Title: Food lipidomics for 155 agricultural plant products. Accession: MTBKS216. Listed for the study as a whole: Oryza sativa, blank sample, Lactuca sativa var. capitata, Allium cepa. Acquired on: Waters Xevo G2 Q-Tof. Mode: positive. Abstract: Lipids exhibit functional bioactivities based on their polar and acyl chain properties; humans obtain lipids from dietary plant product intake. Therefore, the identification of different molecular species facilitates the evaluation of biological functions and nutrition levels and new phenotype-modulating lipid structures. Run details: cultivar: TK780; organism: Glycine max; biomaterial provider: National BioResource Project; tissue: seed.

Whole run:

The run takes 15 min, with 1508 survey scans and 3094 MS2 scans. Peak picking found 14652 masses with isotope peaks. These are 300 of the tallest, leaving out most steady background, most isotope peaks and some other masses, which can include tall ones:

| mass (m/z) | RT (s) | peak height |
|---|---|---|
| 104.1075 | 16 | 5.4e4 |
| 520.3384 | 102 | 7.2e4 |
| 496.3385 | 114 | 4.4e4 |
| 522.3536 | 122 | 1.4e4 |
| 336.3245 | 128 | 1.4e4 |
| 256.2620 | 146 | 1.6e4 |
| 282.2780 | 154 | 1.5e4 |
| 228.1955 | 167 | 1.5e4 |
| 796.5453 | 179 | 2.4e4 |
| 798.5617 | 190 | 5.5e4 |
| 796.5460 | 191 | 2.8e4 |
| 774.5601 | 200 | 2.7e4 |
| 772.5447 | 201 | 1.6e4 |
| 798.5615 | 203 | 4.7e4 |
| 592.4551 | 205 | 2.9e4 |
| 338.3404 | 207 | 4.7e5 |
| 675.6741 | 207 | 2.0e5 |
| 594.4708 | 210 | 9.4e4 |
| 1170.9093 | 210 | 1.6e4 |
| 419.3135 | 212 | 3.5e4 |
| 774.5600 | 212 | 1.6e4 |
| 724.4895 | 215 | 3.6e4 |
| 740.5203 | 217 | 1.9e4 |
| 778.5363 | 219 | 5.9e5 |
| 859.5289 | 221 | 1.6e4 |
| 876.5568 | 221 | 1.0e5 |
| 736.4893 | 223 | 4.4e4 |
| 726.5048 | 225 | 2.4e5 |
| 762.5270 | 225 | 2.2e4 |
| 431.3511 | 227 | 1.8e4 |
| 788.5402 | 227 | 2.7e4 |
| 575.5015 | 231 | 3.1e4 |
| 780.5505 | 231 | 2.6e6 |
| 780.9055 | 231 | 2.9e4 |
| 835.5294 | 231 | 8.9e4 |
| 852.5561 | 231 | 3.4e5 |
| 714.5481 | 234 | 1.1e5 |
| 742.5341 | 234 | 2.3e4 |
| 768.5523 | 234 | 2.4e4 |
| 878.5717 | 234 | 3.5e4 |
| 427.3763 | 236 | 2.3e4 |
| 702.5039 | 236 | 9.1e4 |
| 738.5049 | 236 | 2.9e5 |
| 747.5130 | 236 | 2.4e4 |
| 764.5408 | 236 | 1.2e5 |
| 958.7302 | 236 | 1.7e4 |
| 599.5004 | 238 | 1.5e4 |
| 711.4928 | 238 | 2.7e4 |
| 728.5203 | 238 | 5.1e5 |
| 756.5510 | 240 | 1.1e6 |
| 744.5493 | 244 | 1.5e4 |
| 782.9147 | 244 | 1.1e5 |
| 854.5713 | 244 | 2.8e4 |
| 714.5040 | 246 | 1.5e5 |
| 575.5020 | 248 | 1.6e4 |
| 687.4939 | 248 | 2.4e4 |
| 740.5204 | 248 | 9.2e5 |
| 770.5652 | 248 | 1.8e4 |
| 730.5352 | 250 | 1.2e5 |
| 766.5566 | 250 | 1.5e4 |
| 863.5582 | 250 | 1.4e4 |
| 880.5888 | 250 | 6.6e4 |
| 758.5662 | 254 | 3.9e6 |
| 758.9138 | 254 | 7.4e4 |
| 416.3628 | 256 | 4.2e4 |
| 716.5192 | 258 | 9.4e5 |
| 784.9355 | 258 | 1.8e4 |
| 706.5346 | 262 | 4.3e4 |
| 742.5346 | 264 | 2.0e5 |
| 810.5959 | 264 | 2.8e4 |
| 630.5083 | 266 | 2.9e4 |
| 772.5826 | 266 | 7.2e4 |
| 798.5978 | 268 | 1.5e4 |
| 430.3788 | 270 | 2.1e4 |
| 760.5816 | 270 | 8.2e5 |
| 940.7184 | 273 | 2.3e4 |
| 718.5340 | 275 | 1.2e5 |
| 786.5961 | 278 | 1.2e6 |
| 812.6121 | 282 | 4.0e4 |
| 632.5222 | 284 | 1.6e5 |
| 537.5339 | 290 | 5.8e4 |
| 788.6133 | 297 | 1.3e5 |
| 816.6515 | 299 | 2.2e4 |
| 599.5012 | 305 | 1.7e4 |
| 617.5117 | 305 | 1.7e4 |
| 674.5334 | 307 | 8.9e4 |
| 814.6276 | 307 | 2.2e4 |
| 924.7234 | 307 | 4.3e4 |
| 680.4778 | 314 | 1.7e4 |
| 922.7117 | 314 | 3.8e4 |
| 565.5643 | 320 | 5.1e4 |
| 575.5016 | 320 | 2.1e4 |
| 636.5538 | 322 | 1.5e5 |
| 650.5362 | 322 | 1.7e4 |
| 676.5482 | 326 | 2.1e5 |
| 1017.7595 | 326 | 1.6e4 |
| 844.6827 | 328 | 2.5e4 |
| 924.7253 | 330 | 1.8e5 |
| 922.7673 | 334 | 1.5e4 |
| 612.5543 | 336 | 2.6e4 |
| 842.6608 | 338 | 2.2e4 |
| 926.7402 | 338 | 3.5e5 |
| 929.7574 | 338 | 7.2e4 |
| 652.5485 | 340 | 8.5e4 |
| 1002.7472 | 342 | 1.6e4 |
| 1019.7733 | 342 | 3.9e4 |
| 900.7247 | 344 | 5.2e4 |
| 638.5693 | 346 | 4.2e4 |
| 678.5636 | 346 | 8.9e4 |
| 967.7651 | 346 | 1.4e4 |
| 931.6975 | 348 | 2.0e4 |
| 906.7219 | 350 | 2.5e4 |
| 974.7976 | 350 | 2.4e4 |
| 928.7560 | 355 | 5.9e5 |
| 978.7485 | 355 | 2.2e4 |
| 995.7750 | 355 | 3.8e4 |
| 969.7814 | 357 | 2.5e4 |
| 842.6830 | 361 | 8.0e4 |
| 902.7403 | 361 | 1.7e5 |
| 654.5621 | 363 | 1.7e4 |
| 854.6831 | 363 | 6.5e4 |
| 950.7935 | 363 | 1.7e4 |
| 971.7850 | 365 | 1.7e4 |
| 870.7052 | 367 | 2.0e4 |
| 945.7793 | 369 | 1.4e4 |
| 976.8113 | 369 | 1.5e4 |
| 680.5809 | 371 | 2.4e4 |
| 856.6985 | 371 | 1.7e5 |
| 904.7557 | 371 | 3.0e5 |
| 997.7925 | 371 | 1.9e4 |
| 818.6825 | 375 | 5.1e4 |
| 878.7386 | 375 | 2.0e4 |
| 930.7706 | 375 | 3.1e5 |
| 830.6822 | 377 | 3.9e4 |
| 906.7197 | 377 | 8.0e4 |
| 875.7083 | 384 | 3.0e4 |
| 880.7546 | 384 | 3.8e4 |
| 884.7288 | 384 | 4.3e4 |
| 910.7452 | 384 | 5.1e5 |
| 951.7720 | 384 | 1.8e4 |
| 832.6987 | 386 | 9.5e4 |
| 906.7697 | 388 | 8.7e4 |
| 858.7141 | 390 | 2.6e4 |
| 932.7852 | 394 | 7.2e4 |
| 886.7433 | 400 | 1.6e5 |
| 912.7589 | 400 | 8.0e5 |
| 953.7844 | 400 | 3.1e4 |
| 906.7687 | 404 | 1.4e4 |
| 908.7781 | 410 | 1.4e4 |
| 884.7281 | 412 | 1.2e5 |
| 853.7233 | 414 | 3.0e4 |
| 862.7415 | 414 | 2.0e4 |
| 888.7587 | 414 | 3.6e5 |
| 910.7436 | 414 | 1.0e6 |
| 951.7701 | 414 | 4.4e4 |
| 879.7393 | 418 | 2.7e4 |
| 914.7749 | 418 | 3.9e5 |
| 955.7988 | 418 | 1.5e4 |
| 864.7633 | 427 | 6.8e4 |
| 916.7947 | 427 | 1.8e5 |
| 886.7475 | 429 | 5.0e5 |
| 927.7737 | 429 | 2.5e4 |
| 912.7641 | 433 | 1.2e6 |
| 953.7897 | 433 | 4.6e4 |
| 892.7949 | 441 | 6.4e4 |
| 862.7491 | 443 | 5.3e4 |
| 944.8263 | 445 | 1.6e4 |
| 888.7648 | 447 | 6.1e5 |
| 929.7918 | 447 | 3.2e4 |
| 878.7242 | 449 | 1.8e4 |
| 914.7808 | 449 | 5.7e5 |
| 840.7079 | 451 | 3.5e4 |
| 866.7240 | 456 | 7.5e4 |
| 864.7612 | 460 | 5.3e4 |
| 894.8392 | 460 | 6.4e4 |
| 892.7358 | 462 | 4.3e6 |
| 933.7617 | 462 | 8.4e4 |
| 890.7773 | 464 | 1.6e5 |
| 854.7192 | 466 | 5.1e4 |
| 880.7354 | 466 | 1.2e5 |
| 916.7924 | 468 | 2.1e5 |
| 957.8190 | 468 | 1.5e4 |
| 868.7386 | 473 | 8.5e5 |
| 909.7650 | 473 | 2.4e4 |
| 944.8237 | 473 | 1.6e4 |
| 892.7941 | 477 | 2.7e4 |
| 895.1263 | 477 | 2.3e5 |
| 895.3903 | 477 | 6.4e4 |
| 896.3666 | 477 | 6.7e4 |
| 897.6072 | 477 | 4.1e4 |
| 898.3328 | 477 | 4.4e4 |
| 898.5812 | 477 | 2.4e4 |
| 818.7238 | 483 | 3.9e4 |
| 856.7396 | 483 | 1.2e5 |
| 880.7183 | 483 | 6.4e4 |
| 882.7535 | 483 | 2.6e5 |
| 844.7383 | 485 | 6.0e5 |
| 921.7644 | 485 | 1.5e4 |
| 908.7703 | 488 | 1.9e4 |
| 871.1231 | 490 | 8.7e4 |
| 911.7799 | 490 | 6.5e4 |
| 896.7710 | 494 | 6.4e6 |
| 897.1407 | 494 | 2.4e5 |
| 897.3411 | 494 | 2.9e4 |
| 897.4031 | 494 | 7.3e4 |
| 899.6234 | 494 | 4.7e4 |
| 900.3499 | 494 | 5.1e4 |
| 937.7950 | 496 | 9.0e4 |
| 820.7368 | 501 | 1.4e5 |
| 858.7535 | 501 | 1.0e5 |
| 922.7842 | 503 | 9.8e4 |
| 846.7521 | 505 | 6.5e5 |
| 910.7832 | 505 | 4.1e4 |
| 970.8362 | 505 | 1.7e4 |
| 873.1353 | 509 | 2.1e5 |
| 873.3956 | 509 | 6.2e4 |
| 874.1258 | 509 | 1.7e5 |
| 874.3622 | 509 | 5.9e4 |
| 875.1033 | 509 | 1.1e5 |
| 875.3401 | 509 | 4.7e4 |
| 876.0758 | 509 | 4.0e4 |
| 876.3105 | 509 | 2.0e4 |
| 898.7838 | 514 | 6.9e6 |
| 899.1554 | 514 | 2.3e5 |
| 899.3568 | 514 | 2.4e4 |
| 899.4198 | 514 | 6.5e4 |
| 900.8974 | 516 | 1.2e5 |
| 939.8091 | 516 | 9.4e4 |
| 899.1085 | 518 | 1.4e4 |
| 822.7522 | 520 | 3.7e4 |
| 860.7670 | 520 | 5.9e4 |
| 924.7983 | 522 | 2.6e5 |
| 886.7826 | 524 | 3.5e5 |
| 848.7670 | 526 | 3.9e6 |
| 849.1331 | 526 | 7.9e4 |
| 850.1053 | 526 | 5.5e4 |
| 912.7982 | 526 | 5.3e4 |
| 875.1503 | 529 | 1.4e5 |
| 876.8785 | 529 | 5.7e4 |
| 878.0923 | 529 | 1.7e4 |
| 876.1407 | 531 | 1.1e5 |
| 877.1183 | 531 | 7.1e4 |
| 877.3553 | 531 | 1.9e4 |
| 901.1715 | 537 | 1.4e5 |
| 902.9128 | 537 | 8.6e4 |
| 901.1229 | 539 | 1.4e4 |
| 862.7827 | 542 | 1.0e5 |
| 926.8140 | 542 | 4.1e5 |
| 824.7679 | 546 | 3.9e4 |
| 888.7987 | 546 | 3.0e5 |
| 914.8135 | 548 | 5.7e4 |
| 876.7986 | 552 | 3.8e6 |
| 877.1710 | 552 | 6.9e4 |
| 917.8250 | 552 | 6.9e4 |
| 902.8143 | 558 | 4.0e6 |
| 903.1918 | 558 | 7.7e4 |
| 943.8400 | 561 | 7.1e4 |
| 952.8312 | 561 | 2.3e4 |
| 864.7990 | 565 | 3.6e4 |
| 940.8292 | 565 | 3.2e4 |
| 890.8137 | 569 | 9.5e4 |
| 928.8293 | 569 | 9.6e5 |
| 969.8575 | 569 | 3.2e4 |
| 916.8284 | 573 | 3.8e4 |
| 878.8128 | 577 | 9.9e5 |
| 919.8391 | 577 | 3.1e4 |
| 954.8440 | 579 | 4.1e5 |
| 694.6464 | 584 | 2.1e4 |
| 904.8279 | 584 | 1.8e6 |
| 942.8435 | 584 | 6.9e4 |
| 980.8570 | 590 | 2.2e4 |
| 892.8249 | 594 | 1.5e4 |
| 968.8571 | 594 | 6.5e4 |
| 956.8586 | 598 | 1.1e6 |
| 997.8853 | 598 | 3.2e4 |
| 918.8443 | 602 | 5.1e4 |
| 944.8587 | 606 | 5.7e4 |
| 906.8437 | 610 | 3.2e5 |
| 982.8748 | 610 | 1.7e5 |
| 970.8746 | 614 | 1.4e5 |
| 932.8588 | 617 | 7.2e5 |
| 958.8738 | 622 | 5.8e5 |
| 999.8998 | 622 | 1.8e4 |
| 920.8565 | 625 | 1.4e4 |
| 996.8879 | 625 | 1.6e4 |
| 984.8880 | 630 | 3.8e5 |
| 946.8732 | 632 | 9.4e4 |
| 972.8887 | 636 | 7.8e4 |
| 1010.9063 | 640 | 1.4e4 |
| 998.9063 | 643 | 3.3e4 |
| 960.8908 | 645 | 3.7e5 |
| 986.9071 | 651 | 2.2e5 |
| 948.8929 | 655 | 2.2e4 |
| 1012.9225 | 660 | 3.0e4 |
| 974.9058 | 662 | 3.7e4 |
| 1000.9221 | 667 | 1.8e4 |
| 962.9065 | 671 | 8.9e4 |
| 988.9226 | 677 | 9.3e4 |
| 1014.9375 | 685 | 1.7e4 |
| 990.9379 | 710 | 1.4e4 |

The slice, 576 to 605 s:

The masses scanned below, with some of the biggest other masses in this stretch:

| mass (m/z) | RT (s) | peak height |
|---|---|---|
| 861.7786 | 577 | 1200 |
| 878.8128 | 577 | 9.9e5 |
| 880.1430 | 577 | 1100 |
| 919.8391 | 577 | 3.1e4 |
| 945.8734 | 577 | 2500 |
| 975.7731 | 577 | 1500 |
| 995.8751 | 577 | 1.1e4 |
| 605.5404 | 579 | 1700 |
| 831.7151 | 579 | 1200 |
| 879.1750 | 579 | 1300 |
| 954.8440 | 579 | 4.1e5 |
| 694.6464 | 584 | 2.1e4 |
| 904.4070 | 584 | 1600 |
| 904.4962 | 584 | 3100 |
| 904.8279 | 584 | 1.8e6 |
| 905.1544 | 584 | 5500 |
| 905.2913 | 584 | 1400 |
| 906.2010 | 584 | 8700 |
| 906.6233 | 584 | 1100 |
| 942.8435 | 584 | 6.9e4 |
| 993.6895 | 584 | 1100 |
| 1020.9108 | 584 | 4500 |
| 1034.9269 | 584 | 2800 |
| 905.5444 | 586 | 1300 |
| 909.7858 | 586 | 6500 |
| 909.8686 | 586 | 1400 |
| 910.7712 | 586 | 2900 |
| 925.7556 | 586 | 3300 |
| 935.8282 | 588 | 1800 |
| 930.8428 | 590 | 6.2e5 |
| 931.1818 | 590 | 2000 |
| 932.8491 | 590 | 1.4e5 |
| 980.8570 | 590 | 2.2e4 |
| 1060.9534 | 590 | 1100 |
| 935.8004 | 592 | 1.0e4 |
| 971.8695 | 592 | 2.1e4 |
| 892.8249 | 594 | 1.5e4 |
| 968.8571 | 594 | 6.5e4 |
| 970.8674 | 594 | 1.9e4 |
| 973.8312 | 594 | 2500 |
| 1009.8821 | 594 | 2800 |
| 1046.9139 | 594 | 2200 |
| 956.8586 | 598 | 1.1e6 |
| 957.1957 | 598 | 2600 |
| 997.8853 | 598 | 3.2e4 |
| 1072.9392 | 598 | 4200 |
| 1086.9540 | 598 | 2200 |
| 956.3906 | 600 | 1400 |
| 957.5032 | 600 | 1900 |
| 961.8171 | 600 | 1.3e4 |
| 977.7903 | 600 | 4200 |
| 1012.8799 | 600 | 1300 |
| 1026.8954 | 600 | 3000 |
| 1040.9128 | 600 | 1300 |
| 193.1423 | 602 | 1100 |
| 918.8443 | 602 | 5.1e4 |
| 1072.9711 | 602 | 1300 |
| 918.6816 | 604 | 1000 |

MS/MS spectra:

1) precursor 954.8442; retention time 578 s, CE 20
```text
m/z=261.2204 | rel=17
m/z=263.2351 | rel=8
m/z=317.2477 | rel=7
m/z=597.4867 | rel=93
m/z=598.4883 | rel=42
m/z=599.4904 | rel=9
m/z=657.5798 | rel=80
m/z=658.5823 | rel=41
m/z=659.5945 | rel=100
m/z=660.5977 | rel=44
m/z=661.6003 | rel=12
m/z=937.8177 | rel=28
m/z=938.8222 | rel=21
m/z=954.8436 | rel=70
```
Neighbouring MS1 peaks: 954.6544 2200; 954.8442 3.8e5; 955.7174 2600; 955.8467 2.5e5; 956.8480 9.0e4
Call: Composition C61H112NO6+; not identified further. Likely class: Glycerolipids.
Fragment ions: 954.8436 C61H112NO6+ precursor; 938.8222 C60H108NO6+; 937.8177 C61H109O6+; 659.5945 C43H79O4+; 657.5798 C43H77O4+; 597.4867 C39H65O4+; 317.2477 C21H33O2+; 261.2204 C18H29O+

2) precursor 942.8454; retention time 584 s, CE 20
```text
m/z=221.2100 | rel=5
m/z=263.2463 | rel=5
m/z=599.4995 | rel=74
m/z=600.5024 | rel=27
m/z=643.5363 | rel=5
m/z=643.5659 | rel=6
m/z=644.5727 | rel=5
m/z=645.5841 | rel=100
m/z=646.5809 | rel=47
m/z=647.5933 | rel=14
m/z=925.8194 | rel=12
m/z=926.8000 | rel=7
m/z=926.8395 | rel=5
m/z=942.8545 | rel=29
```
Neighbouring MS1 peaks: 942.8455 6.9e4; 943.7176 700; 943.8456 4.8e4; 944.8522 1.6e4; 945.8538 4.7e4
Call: Composition C60H112NO6+; not identified further. Likely class: Glycerolipids.
Fragment ions: 942.8545 C60H112NO6+ precursor; 925.8194 C60H109O6+; 647.5933 C42H79O4+; 646.5809 C41H76NO4+; 645.5841 C42H77O4+; 643.5659 C42H75O4+

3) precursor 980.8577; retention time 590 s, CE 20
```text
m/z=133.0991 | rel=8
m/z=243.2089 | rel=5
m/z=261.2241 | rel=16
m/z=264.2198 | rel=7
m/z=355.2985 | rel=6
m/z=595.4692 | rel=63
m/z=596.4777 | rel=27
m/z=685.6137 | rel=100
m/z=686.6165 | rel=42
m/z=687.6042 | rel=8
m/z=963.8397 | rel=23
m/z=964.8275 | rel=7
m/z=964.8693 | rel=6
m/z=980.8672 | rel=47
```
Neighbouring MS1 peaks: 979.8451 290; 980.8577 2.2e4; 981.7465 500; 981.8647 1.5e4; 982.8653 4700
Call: Level 3: TG 60:6 | C63H110O6 | [M+NH4]+.
Fragment ions: 980.8672 C63H114NO6+ precursor; 964.8275 C62H110NO6+; 963.8397 C63H111O6+; 685.6137 C45H81O4+; 596.4777 C39H64O4+•; 595.4692 C39H63O4+; 355.2985 C25H39O+

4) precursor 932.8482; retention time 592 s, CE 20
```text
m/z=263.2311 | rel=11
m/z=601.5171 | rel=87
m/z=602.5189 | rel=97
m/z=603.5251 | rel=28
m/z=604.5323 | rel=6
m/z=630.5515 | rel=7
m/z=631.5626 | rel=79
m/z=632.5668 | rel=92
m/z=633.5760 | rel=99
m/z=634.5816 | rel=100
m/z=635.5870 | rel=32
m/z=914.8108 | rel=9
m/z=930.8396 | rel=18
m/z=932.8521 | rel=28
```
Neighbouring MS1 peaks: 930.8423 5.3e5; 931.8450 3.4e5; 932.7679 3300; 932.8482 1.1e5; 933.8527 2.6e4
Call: Tentative composition C59H112NO6+. The selected precursor is its M+2 isotope peak.

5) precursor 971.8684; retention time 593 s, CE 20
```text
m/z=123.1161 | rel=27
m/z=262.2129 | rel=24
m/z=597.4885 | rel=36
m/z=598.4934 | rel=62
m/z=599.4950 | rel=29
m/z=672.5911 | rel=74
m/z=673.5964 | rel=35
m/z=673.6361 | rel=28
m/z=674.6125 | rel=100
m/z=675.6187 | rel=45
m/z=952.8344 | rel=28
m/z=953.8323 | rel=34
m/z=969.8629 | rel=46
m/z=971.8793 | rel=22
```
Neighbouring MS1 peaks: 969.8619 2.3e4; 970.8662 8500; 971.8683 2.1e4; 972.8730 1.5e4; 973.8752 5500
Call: Tentative composition C61H115N2O6+. This ion alone may not settle the call.
Fragment ions: 971.8793 C61H115N2O6+ precursor; 674.6125 C43H80NO4+; 673.6361 C41H85O6+; 672.5911 C43H78NO4+; 123.1161 C9H15+

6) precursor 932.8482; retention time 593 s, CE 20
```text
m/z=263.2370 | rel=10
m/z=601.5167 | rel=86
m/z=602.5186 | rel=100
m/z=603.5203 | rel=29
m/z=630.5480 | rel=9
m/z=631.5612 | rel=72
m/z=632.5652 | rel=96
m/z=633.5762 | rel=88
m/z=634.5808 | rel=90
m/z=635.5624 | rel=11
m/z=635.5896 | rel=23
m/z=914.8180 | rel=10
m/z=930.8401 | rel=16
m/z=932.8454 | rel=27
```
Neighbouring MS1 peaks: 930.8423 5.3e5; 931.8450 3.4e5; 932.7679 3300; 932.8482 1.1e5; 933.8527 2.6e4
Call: Tentative composition C59H112NO6+. The selected precursor is its M+2 isotope peak.

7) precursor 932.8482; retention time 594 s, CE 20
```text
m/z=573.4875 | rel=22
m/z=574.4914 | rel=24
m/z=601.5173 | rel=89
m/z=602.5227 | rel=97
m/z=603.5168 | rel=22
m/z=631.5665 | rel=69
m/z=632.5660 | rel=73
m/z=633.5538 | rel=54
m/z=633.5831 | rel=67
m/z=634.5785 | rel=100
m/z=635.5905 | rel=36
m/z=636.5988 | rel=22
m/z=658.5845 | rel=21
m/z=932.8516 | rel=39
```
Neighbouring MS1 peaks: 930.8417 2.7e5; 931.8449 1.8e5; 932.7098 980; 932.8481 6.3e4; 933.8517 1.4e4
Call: Tentative composition C59H112NO6+. The selected precursor is its M+2 isotope peak.

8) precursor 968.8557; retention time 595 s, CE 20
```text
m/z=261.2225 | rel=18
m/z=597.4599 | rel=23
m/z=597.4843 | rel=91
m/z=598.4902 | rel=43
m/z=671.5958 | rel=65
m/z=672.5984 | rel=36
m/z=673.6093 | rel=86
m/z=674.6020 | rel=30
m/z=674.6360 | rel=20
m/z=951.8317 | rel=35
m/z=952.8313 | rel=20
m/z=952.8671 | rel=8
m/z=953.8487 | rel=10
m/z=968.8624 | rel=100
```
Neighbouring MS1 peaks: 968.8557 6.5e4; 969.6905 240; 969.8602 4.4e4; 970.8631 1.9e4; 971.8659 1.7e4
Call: Composition C62H114NO6+; not identified further. Likely class: Glycerolipids.
Fragment ions: 968.8624 C62H114NO6+ precursor; 952.8313 C61H110NO6+; 951.8317 C62H111O6+; 674.6360 C48H82O+•; 673.6093 C44H81O4+; 671.5958 C44H79O4+; 597.4843 C39H65O4+; 261.2225 C18H29O+

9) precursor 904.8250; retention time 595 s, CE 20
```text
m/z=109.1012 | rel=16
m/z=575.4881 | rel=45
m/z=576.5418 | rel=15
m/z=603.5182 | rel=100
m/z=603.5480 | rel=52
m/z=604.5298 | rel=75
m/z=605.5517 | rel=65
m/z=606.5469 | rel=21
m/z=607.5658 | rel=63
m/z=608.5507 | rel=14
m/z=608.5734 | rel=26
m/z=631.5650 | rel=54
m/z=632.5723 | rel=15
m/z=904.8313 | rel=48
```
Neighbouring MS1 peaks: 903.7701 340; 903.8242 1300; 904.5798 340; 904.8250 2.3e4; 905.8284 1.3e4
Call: Tentative composition C57H110NO6+. Likely class: Glycerolipids.
Fragment ions: 904.8313 C57H110NO6+ precursor; 632.5723 C41H76O4+•; 631.5650 C41H75O4+; 607.5658 C39H75O4+; 606.5469 C38H72NO4+; 605.5517 C39H73O4+; 604.5298 C38H70NO4+; 603.5182 C38H69NO4+•; 575.4881 C36H65NO4+•; 109.1012 C8H13+

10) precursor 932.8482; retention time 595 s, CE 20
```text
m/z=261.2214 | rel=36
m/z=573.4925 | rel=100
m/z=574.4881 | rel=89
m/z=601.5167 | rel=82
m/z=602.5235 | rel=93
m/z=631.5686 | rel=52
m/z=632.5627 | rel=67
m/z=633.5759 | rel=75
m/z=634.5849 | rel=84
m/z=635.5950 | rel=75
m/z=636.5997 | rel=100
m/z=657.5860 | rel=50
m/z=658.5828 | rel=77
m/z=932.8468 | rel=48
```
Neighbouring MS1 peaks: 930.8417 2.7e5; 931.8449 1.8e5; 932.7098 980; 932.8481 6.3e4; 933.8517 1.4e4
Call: Tentative composition C59H112NO6+. The selected precursor is its M+2 isotope peak.

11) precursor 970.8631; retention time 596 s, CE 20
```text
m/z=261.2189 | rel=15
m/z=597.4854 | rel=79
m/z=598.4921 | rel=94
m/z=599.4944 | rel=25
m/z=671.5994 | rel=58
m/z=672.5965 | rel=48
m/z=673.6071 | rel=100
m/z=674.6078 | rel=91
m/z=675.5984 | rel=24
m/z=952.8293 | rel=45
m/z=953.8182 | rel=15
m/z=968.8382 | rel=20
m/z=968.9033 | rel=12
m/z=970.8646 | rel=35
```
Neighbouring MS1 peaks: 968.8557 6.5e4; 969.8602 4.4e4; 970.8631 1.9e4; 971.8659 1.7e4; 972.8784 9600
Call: Composition C62H114NO6+; not identified further. Likely class: Glycerolipids. The selected precursor is its M+2 isotope peak.

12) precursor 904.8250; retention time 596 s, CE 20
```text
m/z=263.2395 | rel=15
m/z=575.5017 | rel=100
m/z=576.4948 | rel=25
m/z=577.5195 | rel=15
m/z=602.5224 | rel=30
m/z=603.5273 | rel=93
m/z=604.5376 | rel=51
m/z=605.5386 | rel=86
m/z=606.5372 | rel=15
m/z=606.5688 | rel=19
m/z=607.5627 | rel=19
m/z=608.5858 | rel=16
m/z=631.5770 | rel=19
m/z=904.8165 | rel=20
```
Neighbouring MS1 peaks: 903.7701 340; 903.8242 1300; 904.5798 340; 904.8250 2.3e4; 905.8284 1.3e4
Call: Composition C57H110NO6+; not identified further. A better scan would help confirm this.

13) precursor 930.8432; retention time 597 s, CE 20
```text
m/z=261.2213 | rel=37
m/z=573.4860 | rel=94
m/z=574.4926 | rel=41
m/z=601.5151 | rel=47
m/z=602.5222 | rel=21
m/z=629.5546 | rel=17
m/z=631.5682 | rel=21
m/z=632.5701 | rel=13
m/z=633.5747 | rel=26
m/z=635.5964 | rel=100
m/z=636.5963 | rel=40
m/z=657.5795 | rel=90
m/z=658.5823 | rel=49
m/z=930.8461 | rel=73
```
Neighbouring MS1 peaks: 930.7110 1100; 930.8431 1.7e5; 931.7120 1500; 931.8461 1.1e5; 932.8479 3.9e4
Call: Composition C59H112NO6+; not identified further. Likely class: Glycerolipids.
Fragment ions: 930.8461 C59H112NO6+ precursor; 657.5795 C43H77O4+; 636.5963 C40H78NO4+; 635.5964 C41H79O4+; 632.5701 C41H76O4+•; 631.5682 C41H75O4+; 574.4926 C37H66O4+•; 573.4860 C37H65O4+; 261.2213 C18H29O+

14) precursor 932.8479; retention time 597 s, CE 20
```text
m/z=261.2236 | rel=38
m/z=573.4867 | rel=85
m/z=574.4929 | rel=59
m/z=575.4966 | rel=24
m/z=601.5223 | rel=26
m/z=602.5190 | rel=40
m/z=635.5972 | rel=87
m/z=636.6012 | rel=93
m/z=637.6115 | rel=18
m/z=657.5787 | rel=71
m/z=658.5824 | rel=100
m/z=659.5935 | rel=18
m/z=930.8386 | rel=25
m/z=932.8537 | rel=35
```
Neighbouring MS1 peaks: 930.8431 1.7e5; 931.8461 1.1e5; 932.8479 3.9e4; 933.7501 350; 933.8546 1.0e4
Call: Tentative composition C59H112NO6+. Likely class: Glycerolipids. The selected precursor is its M+2 isotope peak.

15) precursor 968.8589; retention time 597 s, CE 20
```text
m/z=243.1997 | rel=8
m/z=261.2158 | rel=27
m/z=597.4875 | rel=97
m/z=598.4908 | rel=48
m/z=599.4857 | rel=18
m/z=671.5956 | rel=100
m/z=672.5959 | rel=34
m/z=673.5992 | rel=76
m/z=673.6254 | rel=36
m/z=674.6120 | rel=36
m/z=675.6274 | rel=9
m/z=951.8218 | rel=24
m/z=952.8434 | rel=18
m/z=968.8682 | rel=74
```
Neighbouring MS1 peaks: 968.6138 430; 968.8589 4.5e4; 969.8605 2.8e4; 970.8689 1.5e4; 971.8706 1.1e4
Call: Composition C62H114NO6+; not identified further. Likely class: Glycerolipids. A better scan would help confirm this.
Fragment ions: 968.8682 C62H114NO6+ precursor; 952.8434 C62H112O6+•; 674.6120 C43H80NO4+; 673.5992 C43H79NO4+•; 672.5959 C43H78NO4+; 671.5956 C44H79O4+; 597.4875 C39H65O4+

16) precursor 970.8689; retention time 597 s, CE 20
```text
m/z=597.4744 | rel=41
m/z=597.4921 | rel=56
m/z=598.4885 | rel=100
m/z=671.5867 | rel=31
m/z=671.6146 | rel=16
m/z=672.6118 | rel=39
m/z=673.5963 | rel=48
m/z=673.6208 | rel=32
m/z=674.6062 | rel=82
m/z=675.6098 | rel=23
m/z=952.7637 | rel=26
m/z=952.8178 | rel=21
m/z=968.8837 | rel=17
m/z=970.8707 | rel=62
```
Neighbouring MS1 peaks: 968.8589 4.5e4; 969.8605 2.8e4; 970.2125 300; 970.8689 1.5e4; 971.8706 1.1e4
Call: Composition C62H114NO6+; not identified further. Likely class: Glycerolipids. The selected precursor is its M+2 isotope peak.

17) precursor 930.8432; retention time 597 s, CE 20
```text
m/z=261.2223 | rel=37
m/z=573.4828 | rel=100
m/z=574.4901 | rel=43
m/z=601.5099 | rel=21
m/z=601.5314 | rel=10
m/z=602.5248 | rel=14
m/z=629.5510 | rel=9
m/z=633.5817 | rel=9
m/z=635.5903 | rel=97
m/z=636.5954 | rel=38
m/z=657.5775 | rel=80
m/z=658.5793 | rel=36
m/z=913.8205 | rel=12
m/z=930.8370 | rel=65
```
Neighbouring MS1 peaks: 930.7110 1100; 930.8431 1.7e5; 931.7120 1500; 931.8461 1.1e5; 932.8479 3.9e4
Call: The ion is best explained as C59H112NO6+.
Fragment ions: 913.8205 C59H109O6+; 657.5775 C43H77O4+; 633.5817 C41H77O4+; 629.5510 C41H73O4+; 602.5248 C39H70O4+•; 601.5099 C38H67NO4+•; 261.2223 C18H29O+

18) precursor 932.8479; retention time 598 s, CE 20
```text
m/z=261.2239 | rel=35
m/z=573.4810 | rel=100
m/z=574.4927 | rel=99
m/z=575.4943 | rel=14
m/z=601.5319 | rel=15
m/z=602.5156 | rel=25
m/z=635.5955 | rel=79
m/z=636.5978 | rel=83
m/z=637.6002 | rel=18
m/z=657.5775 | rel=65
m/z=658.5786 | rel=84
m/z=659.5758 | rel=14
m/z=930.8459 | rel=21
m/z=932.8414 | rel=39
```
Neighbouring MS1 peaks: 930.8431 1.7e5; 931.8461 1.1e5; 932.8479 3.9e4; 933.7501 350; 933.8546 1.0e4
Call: Tentative composition C59H112NO6+. Likely class: Glycerolipids. The selected precursor is its M+2 isotope peak.

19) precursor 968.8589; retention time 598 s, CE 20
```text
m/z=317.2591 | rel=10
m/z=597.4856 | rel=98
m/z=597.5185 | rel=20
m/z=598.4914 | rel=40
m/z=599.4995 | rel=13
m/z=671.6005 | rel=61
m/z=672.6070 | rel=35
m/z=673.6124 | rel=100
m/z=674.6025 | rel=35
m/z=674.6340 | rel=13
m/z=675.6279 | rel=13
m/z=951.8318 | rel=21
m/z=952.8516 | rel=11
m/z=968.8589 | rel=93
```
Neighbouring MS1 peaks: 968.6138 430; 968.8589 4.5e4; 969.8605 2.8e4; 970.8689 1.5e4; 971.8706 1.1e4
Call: Lipid: TG 59:5 (C62H110O6, [M+NH4]+).
Fragment ions: 968.8589 C62H114NO6+ precursor; 952.8516 C62H112O6+•; 951.8318 C62H111O6+; 675.6279 C44H83O4+; 674.6340 C48H82O+•; 673.6124 C44H81O4+; 672.6070 C44H80O4+•; 671.6005 C44H79O4+; 597.4856 C39H65O4+

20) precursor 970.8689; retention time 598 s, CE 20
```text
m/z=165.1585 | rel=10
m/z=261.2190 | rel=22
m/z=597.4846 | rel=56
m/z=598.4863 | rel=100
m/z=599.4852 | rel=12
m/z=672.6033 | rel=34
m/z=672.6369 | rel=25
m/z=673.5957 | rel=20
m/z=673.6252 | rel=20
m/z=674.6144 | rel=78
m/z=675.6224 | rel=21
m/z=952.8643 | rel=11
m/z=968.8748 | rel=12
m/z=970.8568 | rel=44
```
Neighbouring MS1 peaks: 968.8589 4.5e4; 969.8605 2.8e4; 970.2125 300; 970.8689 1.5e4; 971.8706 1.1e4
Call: Composition C62H114NO6+; not identified further. Likely class: Glycerolipids. The selected precursor is its M+2 isotope peak.

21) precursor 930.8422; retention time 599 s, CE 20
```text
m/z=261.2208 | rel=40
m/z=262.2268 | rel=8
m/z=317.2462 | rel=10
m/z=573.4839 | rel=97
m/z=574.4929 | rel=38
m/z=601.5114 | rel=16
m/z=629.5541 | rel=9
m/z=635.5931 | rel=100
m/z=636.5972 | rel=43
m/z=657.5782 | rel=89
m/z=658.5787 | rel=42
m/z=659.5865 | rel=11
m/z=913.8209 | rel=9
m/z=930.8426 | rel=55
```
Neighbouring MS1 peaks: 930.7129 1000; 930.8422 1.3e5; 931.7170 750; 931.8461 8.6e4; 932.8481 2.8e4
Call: Composition C59H112NO6+; not identified further.

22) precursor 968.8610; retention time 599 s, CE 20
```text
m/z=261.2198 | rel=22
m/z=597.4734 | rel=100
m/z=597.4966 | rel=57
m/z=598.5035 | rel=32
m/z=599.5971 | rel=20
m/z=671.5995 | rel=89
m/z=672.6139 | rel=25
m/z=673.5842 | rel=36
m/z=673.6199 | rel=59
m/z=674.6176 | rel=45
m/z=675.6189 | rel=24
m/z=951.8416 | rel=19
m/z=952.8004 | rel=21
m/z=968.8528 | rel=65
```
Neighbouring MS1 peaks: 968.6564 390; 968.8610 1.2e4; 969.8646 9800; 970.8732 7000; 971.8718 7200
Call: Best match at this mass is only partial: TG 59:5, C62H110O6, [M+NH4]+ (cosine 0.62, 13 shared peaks). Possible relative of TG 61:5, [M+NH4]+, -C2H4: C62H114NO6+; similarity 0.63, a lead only. Precursor loses NH3 to 951.8416.

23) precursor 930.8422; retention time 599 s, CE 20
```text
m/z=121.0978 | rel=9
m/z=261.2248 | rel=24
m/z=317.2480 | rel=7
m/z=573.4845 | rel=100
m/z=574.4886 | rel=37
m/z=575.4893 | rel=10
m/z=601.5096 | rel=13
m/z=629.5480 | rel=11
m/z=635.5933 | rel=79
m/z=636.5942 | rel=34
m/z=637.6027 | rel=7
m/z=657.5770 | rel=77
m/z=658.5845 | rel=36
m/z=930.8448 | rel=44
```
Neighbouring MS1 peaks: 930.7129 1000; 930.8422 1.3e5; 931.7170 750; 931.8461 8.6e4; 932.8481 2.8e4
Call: Composition C59H112NO6+; not identified further. Likely class: Glycerolipids.
Fragment ions: 930.8448 C59H112NO6+ precursor; 635.5933 C41H79O4+; 629.5480 C41H73O4+; 601.5096 C38H67NO4+•; 573.4845 C37H65O4+; 317.2480 C21H33O2+

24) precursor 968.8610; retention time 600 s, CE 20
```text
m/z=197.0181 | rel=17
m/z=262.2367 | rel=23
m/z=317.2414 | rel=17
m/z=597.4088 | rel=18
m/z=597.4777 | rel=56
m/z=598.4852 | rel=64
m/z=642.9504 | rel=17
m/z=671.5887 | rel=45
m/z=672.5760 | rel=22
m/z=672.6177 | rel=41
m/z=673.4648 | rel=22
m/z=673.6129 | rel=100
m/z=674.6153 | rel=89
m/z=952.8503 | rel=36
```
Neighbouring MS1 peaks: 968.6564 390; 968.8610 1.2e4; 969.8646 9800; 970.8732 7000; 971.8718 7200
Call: Composition C62H114NO6+; not identified further. Likely class: Glycerolipids.
Fragment ions: 952.8503 C62H112O6+•; 673.6129 C44H81O4+; 672.6177 C40H82NO6+; 671.5887 C43H77NO4+•; 598.4852 C38H64NO4+; 597.4777 C38H63NO4+•; 262.2367 C14H32NO3+

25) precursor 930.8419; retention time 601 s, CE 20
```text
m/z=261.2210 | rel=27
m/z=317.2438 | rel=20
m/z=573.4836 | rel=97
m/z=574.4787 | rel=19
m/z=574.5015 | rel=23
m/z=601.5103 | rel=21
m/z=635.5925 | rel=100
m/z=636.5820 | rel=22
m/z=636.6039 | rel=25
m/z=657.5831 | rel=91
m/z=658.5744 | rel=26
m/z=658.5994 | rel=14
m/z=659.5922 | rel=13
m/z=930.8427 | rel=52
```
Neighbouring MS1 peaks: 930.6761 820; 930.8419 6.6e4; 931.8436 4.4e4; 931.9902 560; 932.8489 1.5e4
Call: Composition C59H112NO6+; not identified further.

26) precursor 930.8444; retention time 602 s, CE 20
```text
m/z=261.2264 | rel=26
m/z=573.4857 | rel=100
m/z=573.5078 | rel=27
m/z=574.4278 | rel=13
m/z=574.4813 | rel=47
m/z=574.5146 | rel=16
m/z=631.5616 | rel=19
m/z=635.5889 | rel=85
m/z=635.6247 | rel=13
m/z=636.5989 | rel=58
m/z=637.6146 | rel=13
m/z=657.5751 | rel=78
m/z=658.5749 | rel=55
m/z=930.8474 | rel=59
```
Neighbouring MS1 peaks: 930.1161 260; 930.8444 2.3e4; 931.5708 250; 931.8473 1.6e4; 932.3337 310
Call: Composition C59H112NO6+; not identified further. Likely class: Glycerolipids. A better scan would help confirm this.
Fragment ions: 930.8474 C59H112NO6+ precursor; 658.5749 C42H76NO4+; 637.6146 C41H81O4+; 574.4813 C36H64NO4+; 573.5078 C34H69O6+; 573.4857 C37H65O4+

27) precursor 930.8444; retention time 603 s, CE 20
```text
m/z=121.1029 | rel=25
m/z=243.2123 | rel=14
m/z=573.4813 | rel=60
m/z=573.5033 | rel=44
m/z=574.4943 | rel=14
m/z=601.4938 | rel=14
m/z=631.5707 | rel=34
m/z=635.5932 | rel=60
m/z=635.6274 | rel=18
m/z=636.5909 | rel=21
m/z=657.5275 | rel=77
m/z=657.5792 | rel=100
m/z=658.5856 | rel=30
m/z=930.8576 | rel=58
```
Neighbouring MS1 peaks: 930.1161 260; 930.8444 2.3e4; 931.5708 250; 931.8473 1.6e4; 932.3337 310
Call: Composition C59H112NO6+; not identified further.

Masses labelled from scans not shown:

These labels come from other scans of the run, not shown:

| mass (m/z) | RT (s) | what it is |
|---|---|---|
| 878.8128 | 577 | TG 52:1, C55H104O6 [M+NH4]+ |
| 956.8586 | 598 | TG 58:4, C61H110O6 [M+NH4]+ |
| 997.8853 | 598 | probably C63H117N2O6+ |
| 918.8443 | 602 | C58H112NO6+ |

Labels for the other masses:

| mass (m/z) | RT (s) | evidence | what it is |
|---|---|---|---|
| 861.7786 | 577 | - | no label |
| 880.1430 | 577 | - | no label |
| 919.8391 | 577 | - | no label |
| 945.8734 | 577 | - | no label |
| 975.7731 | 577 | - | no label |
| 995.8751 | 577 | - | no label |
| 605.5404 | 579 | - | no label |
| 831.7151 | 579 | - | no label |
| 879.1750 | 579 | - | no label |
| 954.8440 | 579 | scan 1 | C61H112NO6+ |
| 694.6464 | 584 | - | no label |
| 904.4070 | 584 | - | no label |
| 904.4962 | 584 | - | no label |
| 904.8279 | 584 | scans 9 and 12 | tentatively C57H110NO6+, which with 909.7858 and 925.7556 fits [M+NH4]+ of C57H106O6 |
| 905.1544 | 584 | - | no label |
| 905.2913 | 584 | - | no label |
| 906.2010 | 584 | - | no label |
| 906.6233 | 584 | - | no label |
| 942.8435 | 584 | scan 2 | C60H112NO6+ |
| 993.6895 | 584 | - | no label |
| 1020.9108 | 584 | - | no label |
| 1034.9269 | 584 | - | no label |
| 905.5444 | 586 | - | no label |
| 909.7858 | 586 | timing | probably [M+Na]+ of the molecule that gives 904.8279 (tentatively C57H106O6) |
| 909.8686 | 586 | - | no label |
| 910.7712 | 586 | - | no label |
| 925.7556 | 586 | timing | probably [M+K]+ of the molecule that gives 904.8279 (tentatively C57H106O6) |
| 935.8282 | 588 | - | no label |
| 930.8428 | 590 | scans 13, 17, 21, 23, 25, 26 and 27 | C59H112NO6+ |
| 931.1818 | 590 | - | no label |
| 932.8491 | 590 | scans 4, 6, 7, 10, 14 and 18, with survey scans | probably an isotope peak of 930.8428 |
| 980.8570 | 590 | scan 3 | TG 60:6, C63H110O6 [M+NH4]+ |
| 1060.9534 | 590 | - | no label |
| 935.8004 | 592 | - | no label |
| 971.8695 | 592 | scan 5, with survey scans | probably an isotope peak of 968.8571, and not the ion that its scan alone suggests |
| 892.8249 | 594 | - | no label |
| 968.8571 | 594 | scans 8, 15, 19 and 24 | TG 59:5, C62H110O6 [M+NH4]+ |
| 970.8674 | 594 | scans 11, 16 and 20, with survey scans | probably an isotope peak of 968.8571 |
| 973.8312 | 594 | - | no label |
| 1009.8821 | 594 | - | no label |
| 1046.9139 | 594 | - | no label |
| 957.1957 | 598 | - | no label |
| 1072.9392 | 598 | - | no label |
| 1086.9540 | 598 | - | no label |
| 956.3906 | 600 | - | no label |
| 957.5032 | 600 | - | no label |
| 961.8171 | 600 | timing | probably [M+Na]+ of the molecule that gives 956.8586 (TG 58:4) |
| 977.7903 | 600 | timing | probably [M+K]+ of the molecule that gives 956.8586 (TG 58:4) |
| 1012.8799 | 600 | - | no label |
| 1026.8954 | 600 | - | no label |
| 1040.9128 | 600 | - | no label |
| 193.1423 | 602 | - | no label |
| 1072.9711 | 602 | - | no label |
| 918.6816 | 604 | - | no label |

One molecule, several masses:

- At 584 s, 3 masses probably come from one molecule, C57H106O6: 904.8279 [M+NH4]+, 909.7858 [M+Na]+ and 925.7556 [M+K]+.
- At 598 s, 3 masses probably come from one molecule, TG 58:4 (C61H110O6): 956.8586 [M+NH4]+, 961.8171 [M+Na]+ and 977.7903 [M+K]+.